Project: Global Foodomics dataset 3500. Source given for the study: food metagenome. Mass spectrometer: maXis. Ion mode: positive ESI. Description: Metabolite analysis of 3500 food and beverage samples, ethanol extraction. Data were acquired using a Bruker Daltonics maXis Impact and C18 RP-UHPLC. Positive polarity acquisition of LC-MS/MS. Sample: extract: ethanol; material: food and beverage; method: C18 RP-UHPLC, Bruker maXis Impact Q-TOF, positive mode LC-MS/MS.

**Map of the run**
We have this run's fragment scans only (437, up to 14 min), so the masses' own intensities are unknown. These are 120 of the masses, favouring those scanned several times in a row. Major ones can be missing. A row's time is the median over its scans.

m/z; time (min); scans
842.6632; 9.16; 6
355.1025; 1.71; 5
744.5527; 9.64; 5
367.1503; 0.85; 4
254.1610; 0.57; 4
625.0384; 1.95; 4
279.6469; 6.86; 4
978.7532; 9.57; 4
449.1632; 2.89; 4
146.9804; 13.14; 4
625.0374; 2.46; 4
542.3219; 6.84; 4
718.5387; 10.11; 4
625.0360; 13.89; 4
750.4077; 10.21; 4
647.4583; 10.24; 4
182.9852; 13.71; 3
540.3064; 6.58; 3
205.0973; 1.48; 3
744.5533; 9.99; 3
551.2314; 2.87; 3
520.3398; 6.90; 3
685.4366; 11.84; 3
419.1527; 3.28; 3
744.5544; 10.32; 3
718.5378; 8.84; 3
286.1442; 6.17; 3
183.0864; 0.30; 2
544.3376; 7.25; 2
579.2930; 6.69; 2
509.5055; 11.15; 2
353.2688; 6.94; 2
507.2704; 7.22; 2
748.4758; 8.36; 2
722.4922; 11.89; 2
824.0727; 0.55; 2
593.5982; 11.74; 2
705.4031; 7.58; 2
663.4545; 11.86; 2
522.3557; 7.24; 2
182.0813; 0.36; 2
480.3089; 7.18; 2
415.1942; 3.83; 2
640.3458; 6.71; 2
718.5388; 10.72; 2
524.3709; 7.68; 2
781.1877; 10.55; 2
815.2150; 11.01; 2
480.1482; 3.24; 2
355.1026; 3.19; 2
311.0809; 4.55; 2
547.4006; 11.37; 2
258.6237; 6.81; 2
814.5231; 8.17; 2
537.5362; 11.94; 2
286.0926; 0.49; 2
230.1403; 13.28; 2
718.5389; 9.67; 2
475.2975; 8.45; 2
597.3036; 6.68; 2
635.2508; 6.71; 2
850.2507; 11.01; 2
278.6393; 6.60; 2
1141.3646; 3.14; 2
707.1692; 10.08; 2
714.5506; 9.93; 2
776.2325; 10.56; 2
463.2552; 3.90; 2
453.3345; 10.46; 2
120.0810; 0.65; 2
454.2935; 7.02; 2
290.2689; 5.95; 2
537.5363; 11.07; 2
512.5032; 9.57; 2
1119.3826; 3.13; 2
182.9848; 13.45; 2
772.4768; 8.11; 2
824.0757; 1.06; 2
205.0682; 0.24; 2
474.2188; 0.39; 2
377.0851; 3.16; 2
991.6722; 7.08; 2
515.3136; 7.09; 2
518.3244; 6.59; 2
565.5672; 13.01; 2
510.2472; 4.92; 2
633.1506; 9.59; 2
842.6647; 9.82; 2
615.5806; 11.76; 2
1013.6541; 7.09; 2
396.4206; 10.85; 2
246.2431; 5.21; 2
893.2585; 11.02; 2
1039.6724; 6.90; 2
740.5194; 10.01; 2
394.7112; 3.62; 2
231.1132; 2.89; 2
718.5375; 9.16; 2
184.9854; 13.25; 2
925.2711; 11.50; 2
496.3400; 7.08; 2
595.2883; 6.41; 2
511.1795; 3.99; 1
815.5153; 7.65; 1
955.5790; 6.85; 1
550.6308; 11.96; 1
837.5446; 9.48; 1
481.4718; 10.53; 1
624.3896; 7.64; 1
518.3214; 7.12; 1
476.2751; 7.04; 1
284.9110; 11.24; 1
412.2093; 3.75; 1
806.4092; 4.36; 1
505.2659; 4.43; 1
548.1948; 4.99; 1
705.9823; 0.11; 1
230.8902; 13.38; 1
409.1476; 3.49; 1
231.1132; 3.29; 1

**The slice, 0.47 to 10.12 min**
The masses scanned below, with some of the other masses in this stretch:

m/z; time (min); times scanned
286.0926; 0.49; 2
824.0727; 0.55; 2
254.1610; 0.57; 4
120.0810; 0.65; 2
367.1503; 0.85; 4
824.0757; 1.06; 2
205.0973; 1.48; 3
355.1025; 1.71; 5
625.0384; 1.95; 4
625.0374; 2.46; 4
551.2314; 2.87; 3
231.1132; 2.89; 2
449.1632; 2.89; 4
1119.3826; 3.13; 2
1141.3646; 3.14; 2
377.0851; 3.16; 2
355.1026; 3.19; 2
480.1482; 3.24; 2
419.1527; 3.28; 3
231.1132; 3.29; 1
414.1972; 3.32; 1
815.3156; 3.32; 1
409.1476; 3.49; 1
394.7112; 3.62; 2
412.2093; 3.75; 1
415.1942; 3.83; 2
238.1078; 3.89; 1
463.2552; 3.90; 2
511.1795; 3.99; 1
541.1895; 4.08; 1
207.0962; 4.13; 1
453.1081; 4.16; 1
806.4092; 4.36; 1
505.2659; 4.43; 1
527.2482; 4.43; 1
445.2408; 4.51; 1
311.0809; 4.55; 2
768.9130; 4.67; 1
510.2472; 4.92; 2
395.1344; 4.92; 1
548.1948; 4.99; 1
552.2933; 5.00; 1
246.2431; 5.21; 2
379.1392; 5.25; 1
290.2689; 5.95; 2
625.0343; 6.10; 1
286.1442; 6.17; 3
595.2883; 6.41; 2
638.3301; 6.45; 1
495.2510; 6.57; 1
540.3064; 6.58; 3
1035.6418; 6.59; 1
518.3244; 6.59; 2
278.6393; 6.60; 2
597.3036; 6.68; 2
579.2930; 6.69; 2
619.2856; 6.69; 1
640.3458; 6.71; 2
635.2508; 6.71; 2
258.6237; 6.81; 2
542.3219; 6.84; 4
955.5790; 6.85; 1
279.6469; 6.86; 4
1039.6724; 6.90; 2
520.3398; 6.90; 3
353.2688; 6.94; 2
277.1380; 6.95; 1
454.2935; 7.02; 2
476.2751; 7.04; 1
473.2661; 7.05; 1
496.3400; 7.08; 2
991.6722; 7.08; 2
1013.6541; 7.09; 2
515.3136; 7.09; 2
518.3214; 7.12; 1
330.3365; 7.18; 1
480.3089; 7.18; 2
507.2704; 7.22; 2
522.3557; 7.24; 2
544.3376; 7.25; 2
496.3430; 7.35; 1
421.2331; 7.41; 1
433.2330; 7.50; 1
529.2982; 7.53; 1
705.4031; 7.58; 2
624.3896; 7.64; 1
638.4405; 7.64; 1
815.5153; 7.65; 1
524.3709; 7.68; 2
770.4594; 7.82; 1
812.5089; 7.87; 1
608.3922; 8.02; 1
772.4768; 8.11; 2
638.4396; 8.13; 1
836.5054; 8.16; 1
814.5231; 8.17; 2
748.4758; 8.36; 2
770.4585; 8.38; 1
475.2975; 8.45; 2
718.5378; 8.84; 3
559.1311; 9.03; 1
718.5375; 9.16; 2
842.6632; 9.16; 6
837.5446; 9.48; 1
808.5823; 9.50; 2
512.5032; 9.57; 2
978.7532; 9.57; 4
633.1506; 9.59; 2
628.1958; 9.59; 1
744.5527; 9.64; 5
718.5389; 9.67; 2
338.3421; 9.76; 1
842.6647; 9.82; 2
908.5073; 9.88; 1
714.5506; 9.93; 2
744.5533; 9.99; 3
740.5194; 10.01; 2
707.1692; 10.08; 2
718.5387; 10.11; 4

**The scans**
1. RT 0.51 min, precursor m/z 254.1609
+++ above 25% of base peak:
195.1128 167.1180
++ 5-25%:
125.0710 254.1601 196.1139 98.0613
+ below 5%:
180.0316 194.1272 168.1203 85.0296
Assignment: Tentatively Verpacamide A, NC(N)=NCCCC1NC(=O)C2CCCN2C1=O or a related isomer (C11H19N5O2, [M+H]+). Class: Carboxylic acids and derivatives.
Annotated peaks:
  125.0710: C6H9N2O+
  167.1180: C9H15N2O+
  195.1128: C10H15N2O2+
  254.1601: precursor

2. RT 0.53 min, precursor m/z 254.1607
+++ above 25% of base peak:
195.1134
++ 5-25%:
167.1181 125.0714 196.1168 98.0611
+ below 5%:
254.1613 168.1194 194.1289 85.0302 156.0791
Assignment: Tentatively Verpacamide A, NC(N)=NCCCC1NC(=O)C2CCCN2C1=O or a related isomer (C11H19N5O2, [M+H]+). Class: Carboxylic acids and derivatives.
Annotated peaks:
  98.0611: C5H8NO+
  125.0714: C6H9N2O+
  167.1181: C9H15N2O+
  195.1134: C10H15N2O2+
  254.1613: precursor

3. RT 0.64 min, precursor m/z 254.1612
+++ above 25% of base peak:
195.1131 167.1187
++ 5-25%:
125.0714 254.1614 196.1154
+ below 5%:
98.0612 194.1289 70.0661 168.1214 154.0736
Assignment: Tentatively Verpacamide A, NC(N)=NCCCC1NC(=O)C2CCCN2C1=O or a related isomer (C11H19N5O2, [M+H]+). Class: Carboxylic acids and derivatives.
Annotated peaks:
  98.0612: C5H8NO+
  125.0714: C6H9N2O+
  167.1187: C9H15N2O+
  194.1289: C10H16N3O+
  195.1131: C10H15N2O2+
  254.1614: precursor

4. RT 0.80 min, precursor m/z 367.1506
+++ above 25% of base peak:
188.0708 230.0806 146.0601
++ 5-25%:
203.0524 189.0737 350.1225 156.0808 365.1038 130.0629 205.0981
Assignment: Ion C17H23N2O7+, likely [M+H]+ of C17H22N2O7; structure open.
Annotated peaks:
  146.0601: C9H8NO+
  156.0808: C11H10N+
  188.0708: C11H10NO2+
  205.0981: C11H13N2O2+
  230.0806: C13H12NO3+
Chance of each structure for C17H22N2O7 [M+H]+:
  Tryptophan 2-C-mannoside, NC(Cc1c(C2OC(CO)C(O)C(O)C2O)[nH]c2ccccc12)C(=O)O, p=0.29
  1-beta-D-Glucopyranosyl-L-tryptophan, NC(Cc1cn(C2OC(CO)C(O)C(O)C2O)c2ccccc12)C(=O)O, p=0.09
  NC(Cc1c[nH]c2ccccc12)C(=O)OC1C(O)OC(CO)C(O)C1O, p=0.04
  other, p=0.58

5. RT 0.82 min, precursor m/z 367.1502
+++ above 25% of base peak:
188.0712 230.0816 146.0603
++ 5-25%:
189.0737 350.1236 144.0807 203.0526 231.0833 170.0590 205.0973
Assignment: Ion C17H23N2O7+, likely [M+H]+ of C17H22N2O7; structure open.
Annotated peaks:
  144.0807: C10H10N+
  146.0603: C9H8NO+
  188.0712: C11H10NO2+
  205.0973: C11H13N2O2+
  230.0816: C13H12NO3+
  350.1236: C17H20NO7+
Chance of each structure for C17H22N2O7 [M+H]+:
  Tryptophan 2-C-mannoside, NC(Cc1c(C2OC(CO)C(O)C(O)C2O)[nH]c2ccccc12)C(=O)O, p=0.29
  1-beta-D-Glucopyranosyl-L-tryptophan, NC(Cc1cn(C2OC(CO)C(O)C(O)C2O)c2ccccc12)C(=O)O, p=0.09
  NC(Cc1c[nH]c2ccccc12)C(=O)OC1C(O)OC(CO)C(O)C1O, p=0.04
  other, p=0.58

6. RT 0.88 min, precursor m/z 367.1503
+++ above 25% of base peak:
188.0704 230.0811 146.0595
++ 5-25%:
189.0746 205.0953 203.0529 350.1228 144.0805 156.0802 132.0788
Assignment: Ion C17H23N2O7+, likely [M+H]+ of C17H22N2O7; structure open.
Annotated peaks:
  144.0805: C10H10N+
  146.0595: C9H8NO+
  156.0802: C11H10N+
  188.0704: C11H10NO2+
  230.0811: C13H12NO3+
  350.1228: C17H20NO7+
Chance of each structure for C17H22N2O7 [M+H]+:
  Tryptophan 2-C-mannoside, NC(Cc1c(C2OC(CO)C(O)C(O)C2O)[nH]c2ccccc12)C(=O)O, p=0.29
  1-beta-D-Glucopyranosyl-L-tryptophan, NC(Cc1cn(C2OC(CO)C(O)C(O)C2O)c2ccccc12)C(=O)O, p=0.09
  NC(Cc1c[nH]c2ccccc12)C(=O)OC1C(O)OC(CO)C(O)C1O, p=0.04
  other, p=0.58

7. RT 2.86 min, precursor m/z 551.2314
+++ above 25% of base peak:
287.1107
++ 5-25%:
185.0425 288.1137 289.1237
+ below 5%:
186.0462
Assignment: Best ion formula, uncertain: C22H40NaO14+.
Annotated peaks:
  185.0425: C6H10NaO5+
  287.1107: C11H20NaO7+
  289.1237: C20H17O2+

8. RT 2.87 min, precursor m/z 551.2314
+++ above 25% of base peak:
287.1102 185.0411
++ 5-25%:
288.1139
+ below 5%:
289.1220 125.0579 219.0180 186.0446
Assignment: Best ion formula, uncertain: C22H40NaO14+.
Annotated peaks:
  287.1102: C11H20NaO7+

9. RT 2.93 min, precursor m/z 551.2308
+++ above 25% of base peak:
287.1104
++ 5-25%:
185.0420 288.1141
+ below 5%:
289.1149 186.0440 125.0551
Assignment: Best ion formula, uncertain: C22H40NaO14+.
Annotated peaks:
  185.0420: C6H10NaO5+
  287.1104: C11H20NaO7+

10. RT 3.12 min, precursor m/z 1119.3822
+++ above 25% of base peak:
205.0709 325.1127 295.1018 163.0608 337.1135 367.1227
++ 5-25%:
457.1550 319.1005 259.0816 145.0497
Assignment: Fragments with one fitting formula: 163.0608 C6H11O5+, 145.0497 C6H9O4+. No formula scored well. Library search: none.

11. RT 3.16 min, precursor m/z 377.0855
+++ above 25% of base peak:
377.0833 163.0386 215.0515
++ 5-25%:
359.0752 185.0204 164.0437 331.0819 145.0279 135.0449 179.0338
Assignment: Tentatively Chlorogenic Acid, O=C(C=Cc1ccc(O)c(O)c1)OC1CC(O)(C(=O)O)CC(O)C1O (C16H18O9, [M+Na]+). Class: Organooxygen compounds.
Annotated peaks:
  135.0449: C8H7O2+
  145.0279: C9H5O2+
  163.0386: C9H7O3+
  179.0338: C9H7O4+
  185.0204: C9H6NaO3+
  359.0752: C16H16NaO8+
  377.0833: precursor
Chance of each structure for C16H18O9 [M+Na]+:
  Chlorogenic Acid, O=C(C=Cc1ccc(O)c(O)c1)OC1CC(O)(C(=O)O)CC(O)C1O, p=0.64
  Cryptochlorogenic acid, O=C(C=Cc1ccc(O)c(O)c1)OC1C(O)CC(O)(C(=O)O)CC1O, p=0.05
  1-Caffeoylquinic acid, O=C(C=Cc1ccc(O)c(O)c1)OC1(C(=O)O)CC(O)C(O)C(O)C1, p=0.03
  other, p=0.28

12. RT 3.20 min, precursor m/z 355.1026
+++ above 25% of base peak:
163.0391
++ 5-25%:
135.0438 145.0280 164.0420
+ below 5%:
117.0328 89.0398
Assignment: Elutes with scan 11, and the two masses fit one molecule, C16H18O9, as [M+Na]+ there and [M+H]+ here. [M+H]+, C16H18O9, O=C(C=Cc1ccc(O)c(O)c1)OC1CC(O)(C(=O)O)CC(O)C1O, Chlorogenic Acid [level 2] Could also be Cryptochlorogenic acid (O=C(C=Cc1ccc(O)c(O)c1)OC1C(O)CC(O)(C(=O)O)CC1O). Belongs to Organic oxygen compounds / Organooxygen compounds.
Annotated peaks:
  117.0328: C8H5O+
  135.0438: C8H7O2+
  145.0280: C9H5O2+
  163.0391: C9H7O3+

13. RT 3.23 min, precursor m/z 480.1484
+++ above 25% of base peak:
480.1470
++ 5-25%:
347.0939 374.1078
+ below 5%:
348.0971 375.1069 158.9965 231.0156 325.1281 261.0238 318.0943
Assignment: Ion formula C20H27NNaO11+; adduct and structure open.

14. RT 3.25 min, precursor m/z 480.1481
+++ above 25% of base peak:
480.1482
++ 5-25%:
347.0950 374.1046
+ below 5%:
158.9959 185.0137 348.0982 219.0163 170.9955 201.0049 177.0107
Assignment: Likely amygdalin, N#CC(OC1OC(COC2OC(CO)C(O)C(O)C2O)C(O)C(O)C1O)c1ccccc1 or a close isomer (C20H27NO11, [M+Na]+).

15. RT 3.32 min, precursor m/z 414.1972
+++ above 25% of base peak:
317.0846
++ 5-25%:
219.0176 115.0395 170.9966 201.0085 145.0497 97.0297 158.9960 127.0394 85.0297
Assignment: Ion C16H32NO11+, likely [M+NH4]+ of C16H28O11; structure open. Much of the strong signal is not assigned to this ion.

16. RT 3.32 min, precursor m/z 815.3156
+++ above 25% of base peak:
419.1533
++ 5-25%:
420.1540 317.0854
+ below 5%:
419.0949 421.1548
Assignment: Elutes with scan 15, and the two masses fit one molecule, C16H28O11, as [M+NH4]+ there and [2M+Na]+ here. So this ion is probably C32H56NaO22+.
Annotated peaks:
  317.0854: C11H18NaO9+
  419.1533: C16H28NaO11+

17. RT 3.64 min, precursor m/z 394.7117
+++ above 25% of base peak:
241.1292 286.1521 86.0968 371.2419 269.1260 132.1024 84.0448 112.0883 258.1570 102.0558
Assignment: Fragments with one fitting formula: 132.1024 C6H14NO2+, 86.0968 C5H12N+, 84.0448 C4H6NO+. No formula scored well. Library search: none.

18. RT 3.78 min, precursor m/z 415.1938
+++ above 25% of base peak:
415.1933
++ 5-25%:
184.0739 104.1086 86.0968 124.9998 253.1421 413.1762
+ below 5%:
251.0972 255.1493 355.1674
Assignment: Neutral losses: C6H10O5 to 253.1421. Fragments with one fitting formula: 86.0968 C5H12N+. No formula scored well. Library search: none.

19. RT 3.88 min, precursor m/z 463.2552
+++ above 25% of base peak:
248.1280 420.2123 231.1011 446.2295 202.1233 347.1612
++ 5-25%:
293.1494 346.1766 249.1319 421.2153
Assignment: Ion C23H35N4O6+, likely [M+H]+ of C23H34N4O6; structure open.
Annotated peaks:
  202.1233: C13H16NO+
  231.1011: C14H15O3+
  248.1280: C14H18NO3+
  293.1494: C15H21N2O4+
  346.1766: C18H24N3O4+
  347.1612: C18H23N2O5+
  420.2123: C21H30N3O6+
  446.2295: C23H32N3O6+

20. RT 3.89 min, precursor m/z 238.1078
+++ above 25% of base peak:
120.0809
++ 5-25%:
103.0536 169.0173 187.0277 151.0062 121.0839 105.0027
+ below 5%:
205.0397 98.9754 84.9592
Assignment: Ion C12H16NO4+, likely [M+H]+ of C12H15NO4; structure open. Class: Carboxylic acids and derivatives.
Annotated peaks:
  103.0536: C8H7+
  120.0809: C8H10N+
Chance of each structure for C12H15NO4 [M+H]+:
  N-lactoyl-phenylalanine, CC(O)C(=O)NC(Cc1ccccc1)C(=O)O, p=0.08
  2-[(2S)-2-amino-3-phenylpropanoyl]oxypropanoic acid, CC(OC(=O)C(N)Cc1ccccc1)C(=O)O, p=0.04
  other, p=0.88

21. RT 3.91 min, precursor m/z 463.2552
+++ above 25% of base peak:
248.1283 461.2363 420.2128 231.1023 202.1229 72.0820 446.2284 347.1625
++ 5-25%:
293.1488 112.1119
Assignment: Ion C23H35N4O6+, likely [M+H]+ of C23H34N4O6; structure open.
Annotated peaks:
  112.1119: C7H14N+
  202.1229: C13H16NO+
  231.1023: C14H15O3+
  248.1283: C14H18NO3+
  347.1625: C21H21N3O2+•
  420.2128: C21H30N3O6+
  446.2284: C23H32N3O6+

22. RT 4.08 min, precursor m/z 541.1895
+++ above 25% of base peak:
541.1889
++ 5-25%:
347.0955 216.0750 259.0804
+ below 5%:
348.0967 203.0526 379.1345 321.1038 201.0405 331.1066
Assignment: Ion C23H34NaO13+, likely [M+Na]+ of C23H34O13; structure open.
Annotated peaks:
  201.0405: C8H9O6+
  203.0526: C6H12NaO6+
  321.1038: C9H21O12+
  347.0955: C12H20NaO10+
  541.1889: precursor
Chance of each structure for C23H34O13 [M+Na]+:
  CC=Cc1cc(OC)c(OC2OC(COC3OC(CO)C(O)C(O)C3O)C(O)C(O)C2O)c(OC)c1 (in silico), p=0.11
  other, p=0.89

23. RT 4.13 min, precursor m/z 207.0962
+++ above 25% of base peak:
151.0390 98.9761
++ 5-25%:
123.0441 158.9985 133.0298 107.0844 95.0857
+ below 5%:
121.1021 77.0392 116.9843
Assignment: Fragments with one fitting formula: 95.0857 C7H11+. No formula scored well. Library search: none.

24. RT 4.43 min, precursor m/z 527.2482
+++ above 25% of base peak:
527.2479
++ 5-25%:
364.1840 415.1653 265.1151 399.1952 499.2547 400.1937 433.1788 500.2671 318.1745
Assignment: Ion C25H36N4NaO7+, likely [M+Na]+ of C25H36N4O7; structure open. This ion alone may not settle the call.
Annotated peaks:
  265.1151: C8H17N4O6+
  364.1840: C16H27N3NaO5+
  499.2547: C24H36N4NaO6+
  527.2479: precursor

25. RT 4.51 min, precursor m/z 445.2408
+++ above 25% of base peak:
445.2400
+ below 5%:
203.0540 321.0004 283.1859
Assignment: Best ion formula, uncertain: C20H38NaO9+.

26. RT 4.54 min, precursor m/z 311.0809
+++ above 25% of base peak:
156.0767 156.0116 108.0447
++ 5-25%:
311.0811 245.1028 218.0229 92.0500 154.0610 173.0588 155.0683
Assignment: Likely Sulfadimethoxine, COc1cc(NS(=O)(=O)c2ccc(N)cc2)nc(OC)n1 (C12H14N4O4S, [M+H]+). Class: Benzene and substituted derivatives.
Annotated peaks:
  92.0500: C6H6N+ (*c1ccc(N)cc1)
  108.0447: C6H6NO+
  154.0610: C6H8N3O2+ (*Nc1cc(OC)nc(OC)n1)
  156.0116: C6H6NO2S+ (*S(=O)(=O)c1ccc(N)cc1)
  156.0767: C6H10N3O2+ (*Nc1cc(OC)nc(OC)n1)
  218.0229: C6H8N3O4S+ (*S(=O)(=O)Nc1cc(OC)nc(OC)n1)
  245.1028: C12H13N4O2+
  311.0811: precursor
Chance of each structure for C12H14N4O4S [M+H]+:
  Sulfadimethoxine, COc1cc(NS(=O)(=O)c2ccc(N)cc2)nc(OC)n1, p=0.79
  sulphamoprine, COc1cc(OC)nc(NS(=O)(=O)c2ccc(N)cc2)n1, p=0.09
  Sulfadoxine, COc1ncnc(NS(=O)(=O)c2ccc(N)cc2)c1OC, p=0.05
  other, p=0.07

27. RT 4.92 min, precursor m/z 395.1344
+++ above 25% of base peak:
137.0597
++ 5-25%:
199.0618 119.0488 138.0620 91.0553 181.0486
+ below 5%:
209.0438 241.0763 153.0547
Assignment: Ion C19H23O9+, likely [M+H]+ of C19H22O9; structure open. Class: Phenols.
Annotated peaks:
  91.0553: C7H7+
  119.0488: C8H7O+
  137.0597: C8H9O2+
  209.0438: C10H9O5+

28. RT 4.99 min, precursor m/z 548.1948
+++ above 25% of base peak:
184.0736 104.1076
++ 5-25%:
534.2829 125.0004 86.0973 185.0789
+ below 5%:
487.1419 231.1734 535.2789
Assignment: Formula candidates: C21H35NNaO14+, score 0.71. If right, neutral C21H35NO14, [M+Na]+. If C21H35NNaO14+: fragment formulas: 487.1419 C19H28NaO13+, 104.1076 C5H14NO+, 86.0973 C5H12N+. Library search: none.

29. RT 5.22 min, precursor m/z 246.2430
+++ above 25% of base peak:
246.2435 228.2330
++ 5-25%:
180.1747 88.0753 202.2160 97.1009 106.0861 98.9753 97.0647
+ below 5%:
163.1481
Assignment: Ion C14H32NO2+, likely [M+H]+ of C14H31NO2; structure open. This scan alone may not settle the call.
Annotated peaks:
  88.0753: C4H10NO+
  97.0647: C6H9O+
  97.1009: C7H13+
  106.0861: C4H12NO2+
  180.1747: C12H22N+
  202.2160: C12H28NO+
  228.2330: C14H30NO+
  246.2435: precursor
Chance of each structure:
  2-[decyl(2-hydroxyethyl)amino]ethanol, CCCCCCCCCCN(CCO)CCO as [M+H]+, p=0.45
  Myristic acid, CCCCCCCCCCCCCC(=O)O as [M+NH4]+, p=0.08
  other, p=0.47

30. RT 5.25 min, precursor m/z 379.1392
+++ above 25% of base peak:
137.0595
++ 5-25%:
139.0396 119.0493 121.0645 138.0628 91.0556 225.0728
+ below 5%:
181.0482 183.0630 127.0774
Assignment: Ion C19H23O8+, likely [M+H]+ of C19H22O8; structure open. Class: Phenols.
Annotated peaks:
  119.0493: C8H7O+
  121.0645: C8H9O+
  137.0595: C8H9O2+
  139.0396: C7H7O3+

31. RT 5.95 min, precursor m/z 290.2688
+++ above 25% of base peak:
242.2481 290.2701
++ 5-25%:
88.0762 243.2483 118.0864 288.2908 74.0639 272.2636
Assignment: Ion C16H36NO3+, likely [M+H]+ of C16H35NO3; structure open. Class: Organonitrogen compounds.
Annotated peaks:
  88.0762: C4H10NO+
  118.0864: C5H12NO2+
  242.2481: C15H32NO+
  290.2701: precursor
Chance of each structure for C16H35NO3 [M+H]+:
  N,N-bis(2-hydroxyethyl)dodecan-1-amine oxide, CCCCCCCCCCCC[N+]([O-])(CCO)CCO, p=0.46
  other, p=0.54

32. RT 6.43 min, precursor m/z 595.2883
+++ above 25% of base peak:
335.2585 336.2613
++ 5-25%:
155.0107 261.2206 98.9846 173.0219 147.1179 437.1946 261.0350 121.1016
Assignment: Probably LPI 18:3, C27H47O12P, as [M+H]+.
Annotated peaks:
  98.9846: H4O4P+
  121.1016: C9H13+
  147.1179: C11H15+
  155.0107: C3H8O5P+
  173.0219: C3H10O6P+
  335.2585: C21H35O3+
  437.1946: C19H34O9P+

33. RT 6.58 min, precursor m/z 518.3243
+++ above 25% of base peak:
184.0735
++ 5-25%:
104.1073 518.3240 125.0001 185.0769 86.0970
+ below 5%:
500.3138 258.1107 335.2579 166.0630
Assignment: LPC 18:3, C26H48NO7P, [M+H]+; lysophosphatidylcholine by its class-specific fragments. The chain is known only by its carbons and double bonds.
Annotated peaks:
  86.0970: C5H12N+
  104.1073: C5H14NO+
  125.0001: C2H6O4P+
  184.0735: C5H15NO4P+
  500.3138: C26H47NO6P+
  518.3240: precursor

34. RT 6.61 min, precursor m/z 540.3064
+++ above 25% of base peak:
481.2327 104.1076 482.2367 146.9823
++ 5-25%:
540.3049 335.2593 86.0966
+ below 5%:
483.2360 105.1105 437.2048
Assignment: Comes out with scan 33, and the two masses fit one molecule, C26H48NO7P, as [M+H]+ there and [M+Na]+ here. So this ion is probably C26H48NNaO7P+.
Annotated peaks:
  86.0966: C5H12N+
  104.1076: C5H14NO+
  146.9823: C2H5NaO4P+
  335.2593: C21H35O3+
  481.2327: C23H39NaO7P+
  540.3049: precursor

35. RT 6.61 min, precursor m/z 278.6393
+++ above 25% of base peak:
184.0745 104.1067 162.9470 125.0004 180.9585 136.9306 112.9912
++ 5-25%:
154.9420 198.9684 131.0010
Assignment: No formula scored well. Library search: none.

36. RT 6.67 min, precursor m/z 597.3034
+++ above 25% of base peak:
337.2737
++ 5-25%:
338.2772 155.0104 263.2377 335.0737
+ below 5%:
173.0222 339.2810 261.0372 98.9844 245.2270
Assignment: A weak lead: LPI 18:2, C27H49O12P, [M+H]+.
Annotated peaks:
  155.0104: C3H8O5P+
  263.2377: C18H31O+
  335.0737: C9H20O11P+
  337.2737: C21H37O3+

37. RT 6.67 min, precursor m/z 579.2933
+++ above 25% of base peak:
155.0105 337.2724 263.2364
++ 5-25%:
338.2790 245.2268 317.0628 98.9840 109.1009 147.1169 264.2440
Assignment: Appears at about the same time as scan 36, and the two masses fit one molecule, C27H49O12P, as [M+H]+ there and [M+H-H2O]+ here. That would make the ion C27H48O11P+.
Annotated peaks:
  98.9840: H4O4P+
  109.1009: C8H13+
  147.1169: C11H15+
  155.0105: C3H8O5P+
  245.2268: C18H29+
  263.2364: C18H31O+
  317.0628: C9H18O10P+

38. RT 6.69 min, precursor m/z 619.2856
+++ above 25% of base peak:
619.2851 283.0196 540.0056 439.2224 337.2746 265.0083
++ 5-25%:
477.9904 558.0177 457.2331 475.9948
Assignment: Comes out with scan 36, and the two masses fit one molecule, C27H49O12P, as [M+H]+ there and [M+Na]+ here. Probably LPI 18:2, C27H49O12P, as [M+Na]+.
Annotated peaks:
  265.0083: C6H11NaO8P+
  283.0196: C6H13NaO9P+
  337.2746: C21H37O3+
  439.2224: C21H37NaO6P+
  457.2331: C21H39NaO7P+
  619.2851: precursor

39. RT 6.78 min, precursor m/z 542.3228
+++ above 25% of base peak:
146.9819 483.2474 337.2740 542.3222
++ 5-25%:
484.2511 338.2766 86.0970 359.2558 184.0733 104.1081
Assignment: Ion C26H50NNaO7P+, likely [M+Na]+ of C26H50NO7P; structure open. Class: Glycerophospholipids.
Annotated peaks:
  86.0970: C5H12N+
  104.1081: C5H14NO+
  146.9819: C2H5NaO4P+
  337.2740: C21H37O3+
  359.2558: C21H36NaO3+
  483.2474: C23H41NaO7P+
  542.3222: precursor

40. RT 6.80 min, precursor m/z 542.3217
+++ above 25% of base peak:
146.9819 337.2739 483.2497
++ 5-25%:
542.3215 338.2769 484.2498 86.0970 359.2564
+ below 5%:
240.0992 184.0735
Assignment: Ion C26H50NNaO7P+, likely [M+Na]+ of C26H50NO7P; structure open. Class: Glycerophospholipids.
Annotated peaks:
  86.0970: C5H12N+
  146.9819: C2H5NaO4P+
  337.2739: C21H37O3+
  359.2564: C21H36NaO3+
  483.2497: C23H41NaO7P+
  542.3215: precursor

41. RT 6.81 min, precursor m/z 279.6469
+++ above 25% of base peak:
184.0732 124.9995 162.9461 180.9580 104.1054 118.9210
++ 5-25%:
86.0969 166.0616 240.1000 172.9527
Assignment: Reads as inorganic or metal-containing ion. This scan alone may not settle the call.

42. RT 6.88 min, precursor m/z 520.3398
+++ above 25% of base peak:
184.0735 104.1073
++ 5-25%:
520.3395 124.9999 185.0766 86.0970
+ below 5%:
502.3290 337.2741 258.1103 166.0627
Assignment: Elutes with scan 39, and together they fit one molecule, C26H50NO7P, as [M+Na]+ there and [M+H]+ here. Level 3: LPC 18:2 | C26H50NO7P | [M+H]+.
Annotated peaks:
  86.0970: C5H12N+
  104.1073: C5H14NO+
  124.9999: C2H6O4P+
  184.0735: C5H15NO4P+
  502.3290: C26H49NO6P+
  520.3395: precursor

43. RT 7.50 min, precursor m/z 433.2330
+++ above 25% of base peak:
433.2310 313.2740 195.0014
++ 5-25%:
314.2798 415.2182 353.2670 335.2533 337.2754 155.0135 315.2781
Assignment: Ion formula C19H39NaO7P+; adduct and structure open.

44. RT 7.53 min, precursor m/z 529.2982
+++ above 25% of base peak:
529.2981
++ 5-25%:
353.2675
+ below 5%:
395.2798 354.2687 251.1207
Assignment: Best ion formula, uncertain: C25H46NaO10+. Class: Organooxygen compounds.
Annotated peaks:
  353.2675: C19H38NaO4+
  395.2798: C23H39O5+
  529.2981: precursor

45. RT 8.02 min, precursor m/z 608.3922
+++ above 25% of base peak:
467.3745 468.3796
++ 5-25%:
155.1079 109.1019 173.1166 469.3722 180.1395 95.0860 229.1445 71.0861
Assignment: Ion formula C30H59NO9P+; adduct and structure open. Class: Glycerophospholipids.
Annotated peaks:
  71.0861: C5H11+
  95.0860: C7H11+
  109.1019: C8H13+
  155.1079: C9H15O2+
  173.1166: C9H17O3+
  180.1395: C11H18NO+
  229.1445: C12H21O4+
  467.3745: C28H51O5+

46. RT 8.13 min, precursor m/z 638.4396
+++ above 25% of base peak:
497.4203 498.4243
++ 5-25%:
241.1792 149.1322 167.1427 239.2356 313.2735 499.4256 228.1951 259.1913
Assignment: Ion formula C32H65NO9P+; adduct and structure open. Class: Glycerophospholipids.
Annotated peaks:
  149.1322: C11H17+
  167.1427: C11H19O+
  259.1913: C14H27O4+
  313.2735: C19H37O3+
  497.4203: C30H57O5+

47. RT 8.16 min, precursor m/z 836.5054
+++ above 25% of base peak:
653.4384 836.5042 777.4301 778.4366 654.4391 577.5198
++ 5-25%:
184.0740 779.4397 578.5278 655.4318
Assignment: Best ion formula, uncertain: C43H76NNaO11P+.
Annotated peaks:
  577.5198: C37H69O4+
  655.4318: C34H65NaO8P+
  777.4301: C40H67NaO11P+
  836.5042: precursor

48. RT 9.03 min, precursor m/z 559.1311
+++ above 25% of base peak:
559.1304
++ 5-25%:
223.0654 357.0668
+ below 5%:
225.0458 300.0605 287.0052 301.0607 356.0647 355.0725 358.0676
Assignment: Reads as siloxane background ion. This scan alone may not settle the call.

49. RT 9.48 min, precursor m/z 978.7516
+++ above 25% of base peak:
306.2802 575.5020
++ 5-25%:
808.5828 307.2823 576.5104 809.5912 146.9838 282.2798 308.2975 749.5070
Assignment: Ion C57H105NO9P+, likely [M+H]+ of C57H104NO9P; structure open. Class: Glycerophospholipids.
Annotated peaks:
  146.9838: C4H4O4P+
  282.2798: C18H36NO+
  306.2802: C20H36NO+
  576.5104: C37H68O4+•
Chance of each structure for C57H104NO9P [M+H]+:
  CCCCCC=CCC=CCCCCCCCC(=O)NCCOP(=O)(O)OCC(COC(=O)CCCCCCCCCCCCCCC)OC(=O)CCCCCCCC=CCC=CCCCCC, p=0.45
  CCCCCC=CCC=CCCCCCCCC(=O)NCCOP(=O)(O)OCC(COC(=O)CCCCCCCC=CCC=CCCCCC)OC(=O)CCCCCCCCCCCCCCC, p=0.25
  other, p=0.30

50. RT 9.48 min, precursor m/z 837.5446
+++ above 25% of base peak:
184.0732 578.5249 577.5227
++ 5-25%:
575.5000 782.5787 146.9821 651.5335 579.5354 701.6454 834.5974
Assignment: Probably PS 40:6, C46H78NO10P, as [M+H]+. The selected precursor is its M+1 isotope peak.

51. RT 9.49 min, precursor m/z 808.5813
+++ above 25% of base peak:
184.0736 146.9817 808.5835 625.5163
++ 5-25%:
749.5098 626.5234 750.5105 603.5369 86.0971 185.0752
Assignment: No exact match. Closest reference: PC 36:1 ([M+Na]+ 810.5983), shifted by -2.0157 (-H2). Formula C44H84NO8P, [M+Na]+. Reads as two fewer hydrogens (one more ring or double bond). Treat the relationship as a lead only.
Annotated peaks:
  146.9817: C2H5NaO4P+
  603.5369: C39H71O4+
  626.5234: C39H71NaO4+•
  749.5098: C41H75NaO8P+
  808.5835: precursor

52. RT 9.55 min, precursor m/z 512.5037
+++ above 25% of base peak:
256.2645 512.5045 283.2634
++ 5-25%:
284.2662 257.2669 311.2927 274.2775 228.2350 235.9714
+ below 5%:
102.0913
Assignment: Ion formula C32H66NO3+; adduct and structure open. Class: Fatty Acyls.
Annotated peaks:
  102.0913: C5H12NO+
  256.2645: C16H34NO+
  283.2634: C18H35O2+
  512.5045: precursor

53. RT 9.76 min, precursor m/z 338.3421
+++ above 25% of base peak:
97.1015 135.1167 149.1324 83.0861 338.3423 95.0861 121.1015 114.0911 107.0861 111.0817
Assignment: Ion C22H44NO+, likely [M+H]+ of C22H43NO; structure open. Class: Fatty Acyls.
Annotated peaks:
  83.0861: C6H11+
  95.0861: C7H11+
  97.1015: C7H13+
  107.0861: C8H11+
  114.0911: C6H12NO+
  121.1015: C9H13+
  135.1167: C10H15+
  149.1324: C11H17+
  338.3423: precursor

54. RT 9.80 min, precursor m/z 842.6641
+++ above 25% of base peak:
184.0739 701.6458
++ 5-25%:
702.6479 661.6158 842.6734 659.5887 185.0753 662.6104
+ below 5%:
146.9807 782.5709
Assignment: Ion formula C48H93NO8P+; adduct and structure open. Class: Glycerophospholipids.
Annotated peaks:
  184.0739: C5H15NO4P+
  661.6158: C43H81O4+
  662.6104: C42H80NO4+
  701.6458: C46H85O4+
  842.6734: precursor

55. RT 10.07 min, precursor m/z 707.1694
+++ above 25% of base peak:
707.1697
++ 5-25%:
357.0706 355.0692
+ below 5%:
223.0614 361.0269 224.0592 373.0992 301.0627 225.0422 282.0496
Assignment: Reads as siloxane background ion. This scan alone may not settle the call.

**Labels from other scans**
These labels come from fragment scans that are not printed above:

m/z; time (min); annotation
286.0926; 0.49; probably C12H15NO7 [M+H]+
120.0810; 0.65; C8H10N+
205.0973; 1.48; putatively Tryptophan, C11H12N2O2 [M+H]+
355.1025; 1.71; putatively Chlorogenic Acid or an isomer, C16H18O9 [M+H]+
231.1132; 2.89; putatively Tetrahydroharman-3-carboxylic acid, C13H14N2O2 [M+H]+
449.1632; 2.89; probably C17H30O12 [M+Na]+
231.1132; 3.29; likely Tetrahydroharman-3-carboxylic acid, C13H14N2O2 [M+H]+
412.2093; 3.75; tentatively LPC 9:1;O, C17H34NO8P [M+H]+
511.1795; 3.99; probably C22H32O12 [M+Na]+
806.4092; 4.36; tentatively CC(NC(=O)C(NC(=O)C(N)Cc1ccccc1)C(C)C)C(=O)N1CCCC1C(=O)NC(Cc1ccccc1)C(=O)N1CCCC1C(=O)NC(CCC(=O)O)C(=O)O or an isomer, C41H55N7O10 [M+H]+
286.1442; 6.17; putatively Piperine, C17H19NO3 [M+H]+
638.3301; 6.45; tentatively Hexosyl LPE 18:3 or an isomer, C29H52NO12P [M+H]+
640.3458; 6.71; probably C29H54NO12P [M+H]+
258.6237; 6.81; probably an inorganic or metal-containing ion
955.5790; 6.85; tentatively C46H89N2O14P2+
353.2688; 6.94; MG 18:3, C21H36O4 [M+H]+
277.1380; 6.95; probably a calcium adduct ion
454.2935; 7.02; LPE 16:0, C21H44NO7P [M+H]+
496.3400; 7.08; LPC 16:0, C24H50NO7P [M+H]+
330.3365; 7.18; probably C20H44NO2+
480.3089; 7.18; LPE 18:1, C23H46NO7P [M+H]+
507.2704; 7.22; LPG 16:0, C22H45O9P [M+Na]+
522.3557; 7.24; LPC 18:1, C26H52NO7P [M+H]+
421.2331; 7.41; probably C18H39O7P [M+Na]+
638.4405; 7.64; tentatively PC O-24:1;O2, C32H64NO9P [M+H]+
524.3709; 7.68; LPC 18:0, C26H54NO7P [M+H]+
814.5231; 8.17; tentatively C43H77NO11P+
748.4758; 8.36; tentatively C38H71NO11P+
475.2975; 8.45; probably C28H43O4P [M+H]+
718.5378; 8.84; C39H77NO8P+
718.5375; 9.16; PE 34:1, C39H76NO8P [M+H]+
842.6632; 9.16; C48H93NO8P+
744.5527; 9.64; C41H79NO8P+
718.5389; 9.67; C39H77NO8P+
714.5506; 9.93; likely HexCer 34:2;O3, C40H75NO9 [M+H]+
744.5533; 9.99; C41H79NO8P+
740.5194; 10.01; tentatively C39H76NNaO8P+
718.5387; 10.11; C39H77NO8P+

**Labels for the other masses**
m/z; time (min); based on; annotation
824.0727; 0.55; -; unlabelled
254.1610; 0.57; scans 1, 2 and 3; tentatively Verpacamide A or an isomer, C11H19N5O2 [M+H]+
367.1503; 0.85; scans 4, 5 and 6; probably C17H22N2O7 [M+H]+
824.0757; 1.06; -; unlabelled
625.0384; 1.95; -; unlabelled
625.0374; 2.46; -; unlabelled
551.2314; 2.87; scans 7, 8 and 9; tentatively C22H40NaO14+
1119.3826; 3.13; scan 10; unlabelled
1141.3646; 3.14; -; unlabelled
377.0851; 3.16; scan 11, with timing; probably [M+Na]+ of the molecule that gives 355.1026 (putatively Chlorogenic Acid or an isomer)
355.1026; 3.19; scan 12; putatively Chlorogenic Acid or an isomer, C16H18O9 [M+H]+
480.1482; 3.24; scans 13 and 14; likely amygdalin or an isomer, C20H27NO11 [M+Na]+
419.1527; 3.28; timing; probably [M+Na]+ of the molecule that gives 414.1972 (C16H28O11)
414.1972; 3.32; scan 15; probably C16H28O11 [M+NH4]+ (the spectrum may be mixed)
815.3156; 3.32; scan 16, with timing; probably [2M+Na]+ of the molecule that gives 414.1972 (C16H28O11)
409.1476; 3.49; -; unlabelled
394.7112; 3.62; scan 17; unlabelled
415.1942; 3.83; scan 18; unlabelled
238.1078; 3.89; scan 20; probably C12H15NO4 [M+H]+
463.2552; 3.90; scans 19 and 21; probably C23H34N4O6 [M+H]+
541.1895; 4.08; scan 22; probably C23H34O13 [M+Na]+
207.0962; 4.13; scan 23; unlabelled
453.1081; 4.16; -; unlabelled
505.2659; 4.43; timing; probably [M+H]+ of the molecule that gives 527.2482 (C25H36N4O7)
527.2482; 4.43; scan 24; probably C25H36N4O7 [M+Na]+
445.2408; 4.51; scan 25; tentatively C20H38NaO9+
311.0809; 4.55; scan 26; likely Sulfadimethoxine, C12H14N4O4S [M+H]+, often an added standard
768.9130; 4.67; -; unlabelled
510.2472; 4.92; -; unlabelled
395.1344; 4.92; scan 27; probably C19H22O9 [M+H]+
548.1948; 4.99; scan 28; unlabelled
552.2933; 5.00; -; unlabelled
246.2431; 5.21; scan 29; probably C14H31NO2 [M+H]+
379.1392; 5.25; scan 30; probably C19H22O8 [M+H]+
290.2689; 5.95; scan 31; probably C16H35NO3 [M+H]+
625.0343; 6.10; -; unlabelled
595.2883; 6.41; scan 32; likely LPI 18:3, C27H47O12P [M+H]+
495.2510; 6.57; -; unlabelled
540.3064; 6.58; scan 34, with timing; probably [M+Na]+ of the molecule that gives 518.3244 (LPC 18:3)
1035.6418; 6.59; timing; probably [2M+H]+ of the molecule that gives 518.3244 (LPC 18:3)
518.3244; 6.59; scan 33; LPC 18:3, C26H48NO7P [M+H]+
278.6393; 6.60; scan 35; unlabelled
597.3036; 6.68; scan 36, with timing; probably [M+H]+ of the molecule that gives 619.2856 (likely LPI 18:2)
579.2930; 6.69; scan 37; tentatively C27H48O11P+
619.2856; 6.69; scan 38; likely LPI 18:2, C27H49O12P [M+Na]+
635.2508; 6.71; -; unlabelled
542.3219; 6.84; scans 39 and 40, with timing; probably [M+Na]+ of the molecule that gives 520.3398 (LPC 18:2)
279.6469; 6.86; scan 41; probably an inorganic or metal-containing ion
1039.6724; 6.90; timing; probably [2M+H]+ of the molecule that gives 520.3398 (LPC 18:2)
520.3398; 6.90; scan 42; LPC 18:2, C26H50NO7P [M+H]+
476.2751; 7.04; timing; probably [M+Na]+ of the molecule that gives 454.2935 (LPE 16:0)
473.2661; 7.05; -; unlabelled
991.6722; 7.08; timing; probably [2M+H]+ of the molecule that gives 496.3400 (LPC 16:0)
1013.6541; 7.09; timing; probably [2M+Na]+ of the molecule that gives 496.3400 (LPC 16:0)
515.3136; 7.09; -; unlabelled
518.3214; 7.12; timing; probably [M+Na]+ of the molecule that gives 496.3400 (LPC 16:0)
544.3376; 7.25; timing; probably [M+Na]+ of the molecule that gives 522.3557 (LPC 18:1)
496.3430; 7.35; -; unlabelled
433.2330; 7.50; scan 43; probably C19H39NaO7P+
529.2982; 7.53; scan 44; tentatively C25H46NaO10+
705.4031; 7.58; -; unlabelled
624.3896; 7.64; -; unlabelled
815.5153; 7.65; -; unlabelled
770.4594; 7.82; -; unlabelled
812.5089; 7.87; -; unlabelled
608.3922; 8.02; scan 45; C30H59NO9P+
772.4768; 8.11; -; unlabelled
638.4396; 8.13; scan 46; C32H65NO9P+
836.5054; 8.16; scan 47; tentatively C43H76NNaO11P+
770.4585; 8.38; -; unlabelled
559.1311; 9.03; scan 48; probably a siloxane background ion
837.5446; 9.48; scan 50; perhaps an isotope peak of C46H79NO10P+
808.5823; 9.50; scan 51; probably C44H84NO8P [M+Na]+
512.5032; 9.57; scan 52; C32H66NO3+
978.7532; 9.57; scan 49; probably C57H104NO9P [M+H]+
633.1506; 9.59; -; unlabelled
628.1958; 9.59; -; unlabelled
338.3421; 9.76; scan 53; probably C22H43NO [M+H]+
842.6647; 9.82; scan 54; C48H93NO8P+
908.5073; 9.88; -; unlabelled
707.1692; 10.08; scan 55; probably a siloxane background ion

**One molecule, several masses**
- At 3.19 min, 2 masses probably come from one molecule, putatively Chlorogenic Acid or an isomer (C16H18O9): 355.1026 [M+H]+ and 377.0851 [M+Na]+.
- At 3.32 min, 3 masses probably come from one molecule, C16H28O11: 414.1972 [M+NH4]+, 419.1527 [M+Na]+ and 815.3156 [2M+Na]+.
- At 4.43 min, 2 masses probably come from one molecule, C25H36N4O7: 527.2482 [M+Na]+ and 505.2659 [M+H]+.
- At 6.59 min, 3 masses probably come from one molecule, LPC 18:3 (C26H48NO7P): 518.3244 [M+H]+, 540.3064 [M+Na]+ and 1035.6418 [2M+H]+.
- At 6.69 min, 2 masses probably come from one molecule, likely LPI 18:2 (C27H49O12P): 619.2856 [M+Na]+ and 597.3036 [M+H]+.
- At 6.90 min, 3 masses probably come from one molecule, LPC 18:2 (C26H50NO7P): 520.3398 [M+H]+, 542.3219 [M+Na]+ and 1039.6724 [2M+H]+.
- At 7.02 min, 2 masses probably come from one molecule, LPE 16:0 (C21H44NO7P): 454.2935 [M+H]+ and 476.2751 [M+Na]+.
- At 7.08 min, 4 masses probably come from one molecule, LPC 16:0 (C24H50NO7P): 496.3400 [M+H]+, 518.3214 [M+Na]+, 991.6722 [2M+H]+ and 1013.6541 [2M+Na]+.
- At 7.24 min, 2 masses probably come from one molecule, LPC 18:1 (C26H52NO7P): 522.3557 [M+H]+ and 544.3376 [M+Na]+.